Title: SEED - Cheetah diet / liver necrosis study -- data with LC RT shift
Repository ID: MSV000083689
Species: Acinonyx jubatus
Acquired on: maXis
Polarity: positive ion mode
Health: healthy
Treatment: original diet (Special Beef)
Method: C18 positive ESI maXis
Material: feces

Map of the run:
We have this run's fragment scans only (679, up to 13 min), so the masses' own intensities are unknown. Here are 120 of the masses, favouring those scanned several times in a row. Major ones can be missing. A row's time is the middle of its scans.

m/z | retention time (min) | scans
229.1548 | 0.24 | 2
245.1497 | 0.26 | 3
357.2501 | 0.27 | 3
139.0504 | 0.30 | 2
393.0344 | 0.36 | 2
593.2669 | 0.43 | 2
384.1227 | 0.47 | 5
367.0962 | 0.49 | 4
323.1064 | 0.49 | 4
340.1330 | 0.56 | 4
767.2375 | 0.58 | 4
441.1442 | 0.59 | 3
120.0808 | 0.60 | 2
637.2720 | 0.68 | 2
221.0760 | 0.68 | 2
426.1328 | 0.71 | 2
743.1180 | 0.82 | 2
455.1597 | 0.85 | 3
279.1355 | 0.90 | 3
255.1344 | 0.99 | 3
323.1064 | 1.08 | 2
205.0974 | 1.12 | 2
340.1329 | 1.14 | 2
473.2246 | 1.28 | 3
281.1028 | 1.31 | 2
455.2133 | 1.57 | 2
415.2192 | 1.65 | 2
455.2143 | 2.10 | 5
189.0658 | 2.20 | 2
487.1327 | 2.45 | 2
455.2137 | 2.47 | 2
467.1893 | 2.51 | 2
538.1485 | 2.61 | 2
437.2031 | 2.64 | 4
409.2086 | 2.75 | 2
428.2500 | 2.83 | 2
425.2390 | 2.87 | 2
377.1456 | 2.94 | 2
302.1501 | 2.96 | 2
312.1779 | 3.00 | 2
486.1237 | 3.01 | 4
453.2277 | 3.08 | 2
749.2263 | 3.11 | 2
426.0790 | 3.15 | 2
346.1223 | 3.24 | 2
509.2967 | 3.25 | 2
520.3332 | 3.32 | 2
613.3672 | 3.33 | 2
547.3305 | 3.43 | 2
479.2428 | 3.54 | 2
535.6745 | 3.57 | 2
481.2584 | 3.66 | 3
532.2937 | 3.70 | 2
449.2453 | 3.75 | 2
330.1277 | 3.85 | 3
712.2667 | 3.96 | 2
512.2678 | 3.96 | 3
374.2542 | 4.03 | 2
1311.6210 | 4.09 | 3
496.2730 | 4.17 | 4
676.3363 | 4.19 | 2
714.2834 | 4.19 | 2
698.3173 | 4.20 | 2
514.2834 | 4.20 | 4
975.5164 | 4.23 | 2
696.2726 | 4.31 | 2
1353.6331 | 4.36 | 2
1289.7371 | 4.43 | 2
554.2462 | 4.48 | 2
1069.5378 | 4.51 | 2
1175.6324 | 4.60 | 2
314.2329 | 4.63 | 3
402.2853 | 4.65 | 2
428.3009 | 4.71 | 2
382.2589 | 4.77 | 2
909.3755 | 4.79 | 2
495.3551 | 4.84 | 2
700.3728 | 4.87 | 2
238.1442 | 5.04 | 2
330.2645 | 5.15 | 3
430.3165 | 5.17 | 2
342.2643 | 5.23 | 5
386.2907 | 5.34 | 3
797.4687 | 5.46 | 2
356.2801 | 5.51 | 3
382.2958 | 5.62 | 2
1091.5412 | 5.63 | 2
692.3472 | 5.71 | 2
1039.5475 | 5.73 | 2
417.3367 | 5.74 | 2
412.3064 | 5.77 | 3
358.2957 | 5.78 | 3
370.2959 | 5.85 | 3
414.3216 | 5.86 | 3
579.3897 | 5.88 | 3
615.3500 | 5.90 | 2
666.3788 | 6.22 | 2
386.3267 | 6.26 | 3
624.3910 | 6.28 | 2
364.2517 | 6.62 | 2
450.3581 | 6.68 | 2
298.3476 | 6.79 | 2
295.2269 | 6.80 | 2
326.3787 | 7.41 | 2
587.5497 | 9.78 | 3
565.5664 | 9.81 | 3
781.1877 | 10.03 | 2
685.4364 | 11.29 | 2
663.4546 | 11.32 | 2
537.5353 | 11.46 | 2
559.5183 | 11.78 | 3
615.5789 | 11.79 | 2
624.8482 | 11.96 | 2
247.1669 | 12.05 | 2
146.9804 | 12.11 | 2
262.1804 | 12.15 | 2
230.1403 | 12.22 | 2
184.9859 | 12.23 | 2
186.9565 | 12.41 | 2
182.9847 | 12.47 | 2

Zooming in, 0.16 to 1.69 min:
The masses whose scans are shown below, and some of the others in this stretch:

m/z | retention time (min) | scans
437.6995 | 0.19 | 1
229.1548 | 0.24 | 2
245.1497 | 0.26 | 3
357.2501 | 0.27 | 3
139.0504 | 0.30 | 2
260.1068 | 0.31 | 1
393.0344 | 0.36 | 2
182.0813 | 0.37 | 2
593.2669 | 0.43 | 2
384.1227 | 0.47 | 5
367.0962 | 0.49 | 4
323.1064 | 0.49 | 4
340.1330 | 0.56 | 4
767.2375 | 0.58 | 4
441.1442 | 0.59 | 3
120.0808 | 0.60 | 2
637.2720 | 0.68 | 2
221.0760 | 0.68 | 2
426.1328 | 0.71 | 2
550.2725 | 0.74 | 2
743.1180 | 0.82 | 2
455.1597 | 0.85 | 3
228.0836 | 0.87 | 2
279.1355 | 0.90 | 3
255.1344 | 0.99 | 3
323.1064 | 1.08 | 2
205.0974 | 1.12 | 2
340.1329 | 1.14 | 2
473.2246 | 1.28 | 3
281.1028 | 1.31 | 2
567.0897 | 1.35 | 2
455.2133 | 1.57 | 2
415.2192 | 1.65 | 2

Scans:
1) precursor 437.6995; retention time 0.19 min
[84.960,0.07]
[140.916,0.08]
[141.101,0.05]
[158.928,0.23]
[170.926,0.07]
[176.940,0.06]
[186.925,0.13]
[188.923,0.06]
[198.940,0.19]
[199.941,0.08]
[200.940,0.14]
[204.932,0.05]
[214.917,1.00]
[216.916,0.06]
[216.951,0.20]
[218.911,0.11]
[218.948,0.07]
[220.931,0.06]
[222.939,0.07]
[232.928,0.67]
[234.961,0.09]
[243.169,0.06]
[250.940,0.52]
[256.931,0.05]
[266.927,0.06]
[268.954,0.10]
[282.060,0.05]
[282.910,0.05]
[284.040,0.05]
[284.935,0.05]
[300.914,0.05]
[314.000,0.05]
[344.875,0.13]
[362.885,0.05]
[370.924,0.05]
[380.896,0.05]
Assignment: Reads as inorganic or metal-containing ion.

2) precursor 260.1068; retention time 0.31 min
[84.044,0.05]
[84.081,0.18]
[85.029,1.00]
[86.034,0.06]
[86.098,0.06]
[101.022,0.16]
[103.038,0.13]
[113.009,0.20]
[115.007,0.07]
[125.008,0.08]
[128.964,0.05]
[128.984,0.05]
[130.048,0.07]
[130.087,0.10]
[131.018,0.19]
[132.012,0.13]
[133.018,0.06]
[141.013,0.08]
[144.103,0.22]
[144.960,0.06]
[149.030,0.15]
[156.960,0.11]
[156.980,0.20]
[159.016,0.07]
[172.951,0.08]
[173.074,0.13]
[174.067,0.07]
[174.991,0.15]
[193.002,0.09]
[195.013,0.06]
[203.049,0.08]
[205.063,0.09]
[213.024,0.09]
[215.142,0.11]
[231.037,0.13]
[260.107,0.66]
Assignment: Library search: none. Formula: undetermined. Low-mass fragments fit 144.103 C7H14NO2+, 85.029 C4H5O2+, 84.081 C5H10N+. Commonly read as 84.081 (lysine or pipecolate immonium), though other structures fit.

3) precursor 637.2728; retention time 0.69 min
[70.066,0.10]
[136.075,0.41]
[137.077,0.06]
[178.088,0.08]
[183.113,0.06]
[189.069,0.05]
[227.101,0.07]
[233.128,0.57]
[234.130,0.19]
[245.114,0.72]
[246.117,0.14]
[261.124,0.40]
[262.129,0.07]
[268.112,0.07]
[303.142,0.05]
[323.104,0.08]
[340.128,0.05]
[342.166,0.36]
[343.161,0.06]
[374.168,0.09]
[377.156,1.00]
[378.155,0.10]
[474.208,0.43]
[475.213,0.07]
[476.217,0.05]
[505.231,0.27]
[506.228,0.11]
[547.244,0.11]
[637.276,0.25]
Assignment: Ion C29H41N4O12+, likely [M+H]+ of C29H40N4O12; structure open. Class: Carboxylic acids and derivatives.
Fragment ions:
  70.066: C4H8N+
  136.075: C8H10NO+
  183.113: C9H15N2O2+
  189.069: C15H9+
  233.128: C13H17N2O2+
  245.114: C10H17N2O5+
  261.124: C14H17N2O3+
  268.112: C20H14N+
  340.128: C18H18N3O4+
  342.166: C15H24N3O6+
  377.156: C15H25N2O9+
  378.155: C19H24NO7+
  474.208: C20H32N3O10+
  476.217: C27H30N3O5+
  505.231: C24H33N4O8+
  506.228: C28H32N3O6+
  637.276: C29H41N4O12+ (precursor)

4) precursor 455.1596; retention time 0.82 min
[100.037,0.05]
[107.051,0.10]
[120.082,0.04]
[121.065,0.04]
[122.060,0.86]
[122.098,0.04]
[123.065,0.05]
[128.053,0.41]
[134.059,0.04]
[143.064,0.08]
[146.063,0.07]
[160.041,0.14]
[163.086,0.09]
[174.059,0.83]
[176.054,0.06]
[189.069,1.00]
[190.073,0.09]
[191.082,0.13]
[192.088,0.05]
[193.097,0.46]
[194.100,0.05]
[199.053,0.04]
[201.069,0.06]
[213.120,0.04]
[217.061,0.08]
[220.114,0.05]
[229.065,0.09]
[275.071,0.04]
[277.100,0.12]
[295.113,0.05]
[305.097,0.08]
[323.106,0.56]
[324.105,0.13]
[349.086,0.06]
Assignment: Ion C19H27N4O7S+, likely [M+H]+ of C19H26N4O7S; structure open. Class: Carboxylic acids and derivatives.
Fragment ions:
  122.060: C7H8NO+
  128.053: C6H10NS+
  143.064: C6H11N2S+
  146.063: C6H12NOS+
  163.086: C9H11N2O+
  174.059: C7H12NO2S+
  176.054: C10H10NS+
  189.069: C7H13N2O2S+
  191.082: C10H11N2O2+
  193.097: C10H13N2O2+
  199.053: C8H11N2O2S+
  213.120: C5H17N4O5+
  277.100: C14H17N2O2S+
  305.097: C15H17N2O3S+
  323.106: C15H19N2O4S+
  324.105: C17H16N4OS+•
  349.086: C16H17N2O5S+
Ranked candidates for C19H26N4O7S [M+H]+:
  CC(N)C(=O)NC(C(=O)NC(C(=O)O)C1NC(C(=O)O)C(C)(C)S1)c1ccc(O)cc1 (in silico): 10%
  something else: 90%

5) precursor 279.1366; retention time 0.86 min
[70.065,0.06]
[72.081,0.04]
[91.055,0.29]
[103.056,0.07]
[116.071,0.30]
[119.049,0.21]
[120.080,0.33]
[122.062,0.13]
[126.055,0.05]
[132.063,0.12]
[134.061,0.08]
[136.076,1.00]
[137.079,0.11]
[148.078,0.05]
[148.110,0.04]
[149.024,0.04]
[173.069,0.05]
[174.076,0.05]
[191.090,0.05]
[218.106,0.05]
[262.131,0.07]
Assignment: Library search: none. Formula: undetermined. Low-mass fragments fit 120.080 C8H10N+, 116.071 C5H10NO2+, 91.055 C7H7+, 70.065 C4H8N+. Commonly read as 120.080 (phenylalanine immonium), 91.055 (benzyl or tropylium), though other structures fit.

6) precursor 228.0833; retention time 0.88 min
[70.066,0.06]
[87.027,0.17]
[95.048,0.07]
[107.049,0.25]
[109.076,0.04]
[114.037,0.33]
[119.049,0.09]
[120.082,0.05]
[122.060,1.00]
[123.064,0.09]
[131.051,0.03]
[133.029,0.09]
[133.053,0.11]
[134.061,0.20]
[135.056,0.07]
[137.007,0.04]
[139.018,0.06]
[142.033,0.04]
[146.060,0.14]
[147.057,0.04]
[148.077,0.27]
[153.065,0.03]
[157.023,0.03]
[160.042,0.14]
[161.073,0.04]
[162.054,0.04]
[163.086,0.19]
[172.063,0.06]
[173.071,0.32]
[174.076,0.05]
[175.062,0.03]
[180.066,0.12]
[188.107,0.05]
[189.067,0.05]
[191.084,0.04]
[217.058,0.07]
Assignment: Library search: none. Formula: undetermined.

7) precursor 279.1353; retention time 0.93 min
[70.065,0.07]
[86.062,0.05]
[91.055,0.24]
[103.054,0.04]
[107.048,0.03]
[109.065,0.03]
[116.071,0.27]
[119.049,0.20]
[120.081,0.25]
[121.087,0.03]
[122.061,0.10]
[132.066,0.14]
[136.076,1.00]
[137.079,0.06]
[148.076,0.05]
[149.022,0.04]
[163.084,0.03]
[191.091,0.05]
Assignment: [M+H]+ of C14H18N2O4; probably tyrosyl-proline, NC(Cc1ccc(O)cc1)C(=O)N1CCCC1C(=O)O or a near isomer. Class: Carboxylic acids and derivatives.
Fragment ions:
  70.065: C4H8N+
  91.055: C7H7+
  103.054: C8H7+
  116.071: C5H10NO2+
  119.049: C8H7O+
  120.081: C8H10N+
  122.061: C7H8NO+
  132.066: C5H10NO3+
  136.076: C8H10NO+
  148.076: C9H10NO+
Ranked candidates for C14H18N2O4 [M+H]+:
  tyrosyl-proline, NC(Cc1ccc(O)cc1)C(=O)N1CCCC1C(=O)O: 33%
  NC(Cc1ccccc1)C(=O)N1CC(O)CC1C(=O)O: 4%
  something else: 63%

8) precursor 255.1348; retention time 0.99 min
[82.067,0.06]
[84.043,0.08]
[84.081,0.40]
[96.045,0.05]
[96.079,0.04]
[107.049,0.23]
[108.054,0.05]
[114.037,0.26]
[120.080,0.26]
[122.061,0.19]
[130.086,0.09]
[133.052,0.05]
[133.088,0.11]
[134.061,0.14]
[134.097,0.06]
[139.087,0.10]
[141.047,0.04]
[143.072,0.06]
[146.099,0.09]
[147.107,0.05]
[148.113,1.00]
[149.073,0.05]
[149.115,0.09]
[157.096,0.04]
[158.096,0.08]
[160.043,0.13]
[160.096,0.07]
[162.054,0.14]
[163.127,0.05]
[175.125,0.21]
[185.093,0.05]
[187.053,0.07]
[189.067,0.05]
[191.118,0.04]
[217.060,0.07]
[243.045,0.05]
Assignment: Ion formula probably C12H19N2O4+.
Fragment ions:
  84.081: C5H10N+
  96.045: C5H6NO+
  107.049: C7H7O+
  122.061: C7H8NO+
  130.086: C6H12NO2+
  133.088: C9H11N+•
  134.061: C8H8NO+
  134.097: C9H12N+
  139.087: C7H11N2O+
  148.113: C10H14N+
  157.096: C7H13N2O2+ (loss of C5H6O2)
  158.096: C11H12N+
  160.096: C7H14NO3+ (loss of C5H5NO)
  162.054: C9H8NO2+
  189.067: C10H9N2O2+
  191.118: C11H15N2O+ (loss of CH2O2 + H2O)

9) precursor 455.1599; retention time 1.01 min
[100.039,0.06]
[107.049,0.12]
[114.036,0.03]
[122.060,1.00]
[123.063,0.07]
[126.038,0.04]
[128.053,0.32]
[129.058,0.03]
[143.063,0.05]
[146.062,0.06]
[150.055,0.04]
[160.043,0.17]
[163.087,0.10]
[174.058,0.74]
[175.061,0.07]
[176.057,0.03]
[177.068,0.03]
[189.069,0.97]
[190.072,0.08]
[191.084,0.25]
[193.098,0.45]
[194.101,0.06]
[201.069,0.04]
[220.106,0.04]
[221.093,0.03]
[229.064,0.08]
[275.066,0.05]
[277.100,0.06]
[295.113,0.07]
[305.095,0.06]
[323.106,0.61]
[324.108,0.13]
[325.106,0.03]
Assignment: Ion C19H27N4O7S+, likely [M+H]+ of C19H26N4O7S; structure open. Class: Carboxylic acids and derivatives.
Fragment ions:
  100.039: C4H6NO2+
  107.049: C7H7O+
  122.060: C7H8NO+
  128.053: C6H10NS+
  143.063: C6H11N2S+
  150.055: C8H8NO2+
  160.043: C6H10NO2S+
  163.087: C9H11N2O+
  174.058: C7H12NO2S+
  191.084: C7H15N2O2S+
  193.098: C10H13N2O2+
  201.069: C8H13N2O2S+
  277.100: C14H17N2O2S+
  305.095: C15H17N2O3S+
  323.106: C15H19N2O4S+
Ranked candidates for C19H26N4O7S [M+H]+:
  CC(N)C(=O)NC(C(=O)NC(C(=O)O)C1NC(C(=O)O)C(C)(C)S1)c1ccc(O)cc1 (in silico): 10%
  something else: 90%

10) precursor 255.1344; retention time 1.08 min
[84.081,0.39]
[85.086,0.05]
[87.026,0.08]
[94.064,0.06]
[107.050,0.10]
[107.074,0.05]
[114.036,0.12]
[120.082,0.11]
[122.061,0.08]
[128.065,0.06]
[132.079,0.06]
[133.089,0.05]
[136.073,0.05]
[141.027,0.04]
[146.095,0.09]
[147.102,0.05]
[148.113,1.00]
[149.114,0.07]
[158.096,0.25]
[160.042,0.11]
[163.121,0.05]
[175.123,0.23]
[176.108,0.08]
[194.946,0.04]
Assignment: Ion formula probably C12H19N2O4+.
Fragment ions:
  84.081: C5H10N+
  122.061: C7H8NO+
  147.102: C7H15O3+
  148.113: C10H14N+
  158.096: C11H12N+
  175.123: C11H15N2+ (loss of CH4O4)

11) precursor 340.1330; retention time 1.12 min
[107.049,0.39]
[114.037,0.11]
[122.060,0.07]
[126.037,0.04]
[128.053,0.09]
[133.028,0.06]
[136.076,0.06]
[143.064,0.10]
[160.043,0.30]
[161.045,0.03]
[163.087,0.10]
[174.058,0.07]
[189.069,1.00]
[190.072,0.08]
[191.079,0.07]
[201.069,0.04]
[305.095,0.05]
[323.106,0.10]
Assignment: Tentatively CC1(C)SC(CNC(=O)C(N)c2ccc(O)cc2)NC1C(=O)O (C15H21N3O4S, [M+H]+). Class: Carboxylic acids and derivatives.
Fragment ions:
  107.049: C7H7O+
  114.037: C5H8NS+
  122.060: C7H8NO+
  126.037: C6H8NS+
  128.053: C6H10NS+
  133.028: C8H5O2+
  136.076: C8H10NO+
  143.064: C6H11N2S+
  160.043: C6H10NO2S+
  163.087: C9H11N2O+
  174.058: C7H12NO2S+
  189.069: C7H13N2O2S+
  201.069: C8H13N2O2S+
  305.095: C15H17N2O3S+ (loss of H2O + NH3)
  323.106: C15H19N2O4S+ (loss of NH3)
Ranked candidates for C15H21N3O4S [M+H]+:
  CC1(C)SC(CNC(=O)C(N)c2ccc(O)cc2)NC1C(=O)O: 63%
  something else: 37%

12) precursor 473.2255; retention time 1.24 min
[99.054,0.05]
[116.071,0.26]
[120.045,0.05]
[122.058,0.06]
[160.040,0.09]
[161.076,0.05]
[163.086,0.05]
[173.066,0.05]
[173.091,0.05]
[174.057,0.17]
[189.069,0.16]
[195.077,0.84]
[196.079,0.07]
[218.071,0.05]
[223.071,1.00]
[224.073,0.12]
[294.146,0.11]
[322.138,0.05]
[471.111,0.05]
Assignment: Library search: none. Formula: undetermined. Low-mass fragments fit 173.091 C7H13N2O3+, 116.071 C5H10NO2+.

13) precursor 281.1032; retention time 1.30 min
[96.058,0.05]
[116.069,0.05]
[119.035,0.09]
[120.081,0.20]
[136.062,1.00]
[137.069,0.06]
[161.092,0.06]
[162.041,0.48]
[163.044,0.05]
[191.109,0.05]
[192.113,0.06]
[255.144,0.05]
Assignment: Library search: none. Formula: undetermined. Low-mass fragments fit 136.062 C5H6N5+, 120.081 C8H10N+. Commonly read as 136.062 (protonated adenine), 120.081 (phenylalanine immonium), though other structures fit.

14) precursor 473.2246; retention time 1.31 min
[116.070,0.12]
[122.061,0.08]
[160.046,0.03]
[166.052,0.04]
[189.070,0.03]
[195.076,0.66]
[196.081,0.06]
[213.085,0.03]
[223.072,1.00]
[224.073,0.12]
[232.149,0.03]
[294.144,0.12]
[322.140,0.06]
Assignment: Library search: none. Formula: undetermined. Low-mass fragments fit 122.061 C7H8NO+, 116.070 C5H10NO2+.

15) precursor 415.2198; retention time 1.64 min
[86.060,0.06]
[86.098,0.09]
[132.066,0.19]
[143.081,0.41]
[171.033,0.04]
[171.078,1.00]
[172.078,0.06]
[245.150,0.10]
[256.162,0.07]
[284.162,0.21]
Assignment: Ion C18H31N4O7+, likely [M+H]+ of C18H30N4O7; structure open.

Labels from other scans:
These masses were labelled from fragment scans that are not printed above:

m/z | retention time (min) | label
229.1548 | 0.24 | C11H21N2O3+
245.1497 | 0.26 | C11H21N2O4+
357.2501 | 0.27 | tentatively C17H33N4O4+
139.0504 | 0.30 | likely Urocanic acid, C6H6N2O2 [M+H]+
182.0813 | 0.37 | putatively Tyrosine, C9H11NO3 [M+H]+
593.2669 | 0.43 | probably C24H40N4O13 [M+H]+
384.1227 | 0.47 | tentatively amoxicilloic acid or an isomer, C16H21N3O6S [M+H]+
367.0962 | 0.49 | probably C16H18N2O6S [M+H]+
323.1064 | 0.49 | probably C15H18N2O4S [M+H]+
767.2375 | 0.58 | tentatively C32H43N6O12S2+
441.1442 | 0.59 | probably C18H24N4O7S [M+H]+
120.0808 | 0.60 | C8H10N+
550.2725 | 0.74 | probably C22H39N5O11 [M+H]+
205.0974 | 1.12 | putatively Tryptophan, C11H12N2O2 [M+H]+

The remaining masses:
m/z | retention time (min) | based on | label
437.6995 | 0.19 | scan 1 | probably an inorganic or metal-containing ion
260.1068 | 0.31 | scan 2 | unlabelled
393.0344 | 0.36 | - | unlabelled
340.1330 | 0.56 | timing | probably [M+NH4]+ of the molecule that gives 323.1064 (C15H18N2O4S)
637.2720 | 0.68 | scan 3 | probably C29H40N4O12 [M+H]+
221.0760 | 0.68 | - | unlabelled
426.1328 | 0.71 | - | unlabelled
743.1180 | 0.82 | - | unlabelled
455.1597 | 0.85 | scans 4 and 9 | probably C19H26N4O7S [M+H]+
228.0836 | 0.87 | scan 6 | unlabelled
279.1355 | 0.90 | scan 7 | likely tyrosyl-proline or an isomer, C14H18N2O4 [M+H]+
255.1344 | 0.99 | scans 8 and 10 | tentatively C12H19N2O4+
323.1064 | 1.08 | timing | probably [M+H-NH3]+ of the molecule that gives 340.1329 (tentatively CC1(C)SC(CNC(=O)C(N)c2ccc(O)cc2)NC1C(=O)O)
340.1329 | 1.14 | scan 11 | tentatively CC1(C)SC(CNC(=O)C(N)c2ccc(O)cc2)NC1C(=O)O, C15H21N3O4S [M+H]+
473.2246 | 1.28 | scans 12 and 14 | unlabelled
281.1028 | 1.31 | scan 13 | unlabelled
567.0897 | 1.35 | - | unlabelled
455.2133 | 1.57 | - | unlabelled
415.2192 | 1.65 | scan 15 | probably C18H30N4O7 [M+H]+

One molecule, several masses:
- At 0.49 min, 2 masses probably come from one molecule, C15H18N2O4S: 323.1064 [M+H]+ and 340.1330 [M+NH4]+.
- At 1.14 min, 2 masses probably come from one molecule, tentatively CC1(C)SC(CNC(=O)C(N)c2ccc(O)cc2)NC1C(=O)O (C15H21N3O4S): 340.1329 [M+H]+ and 323.1064 [M+H-NH3]+.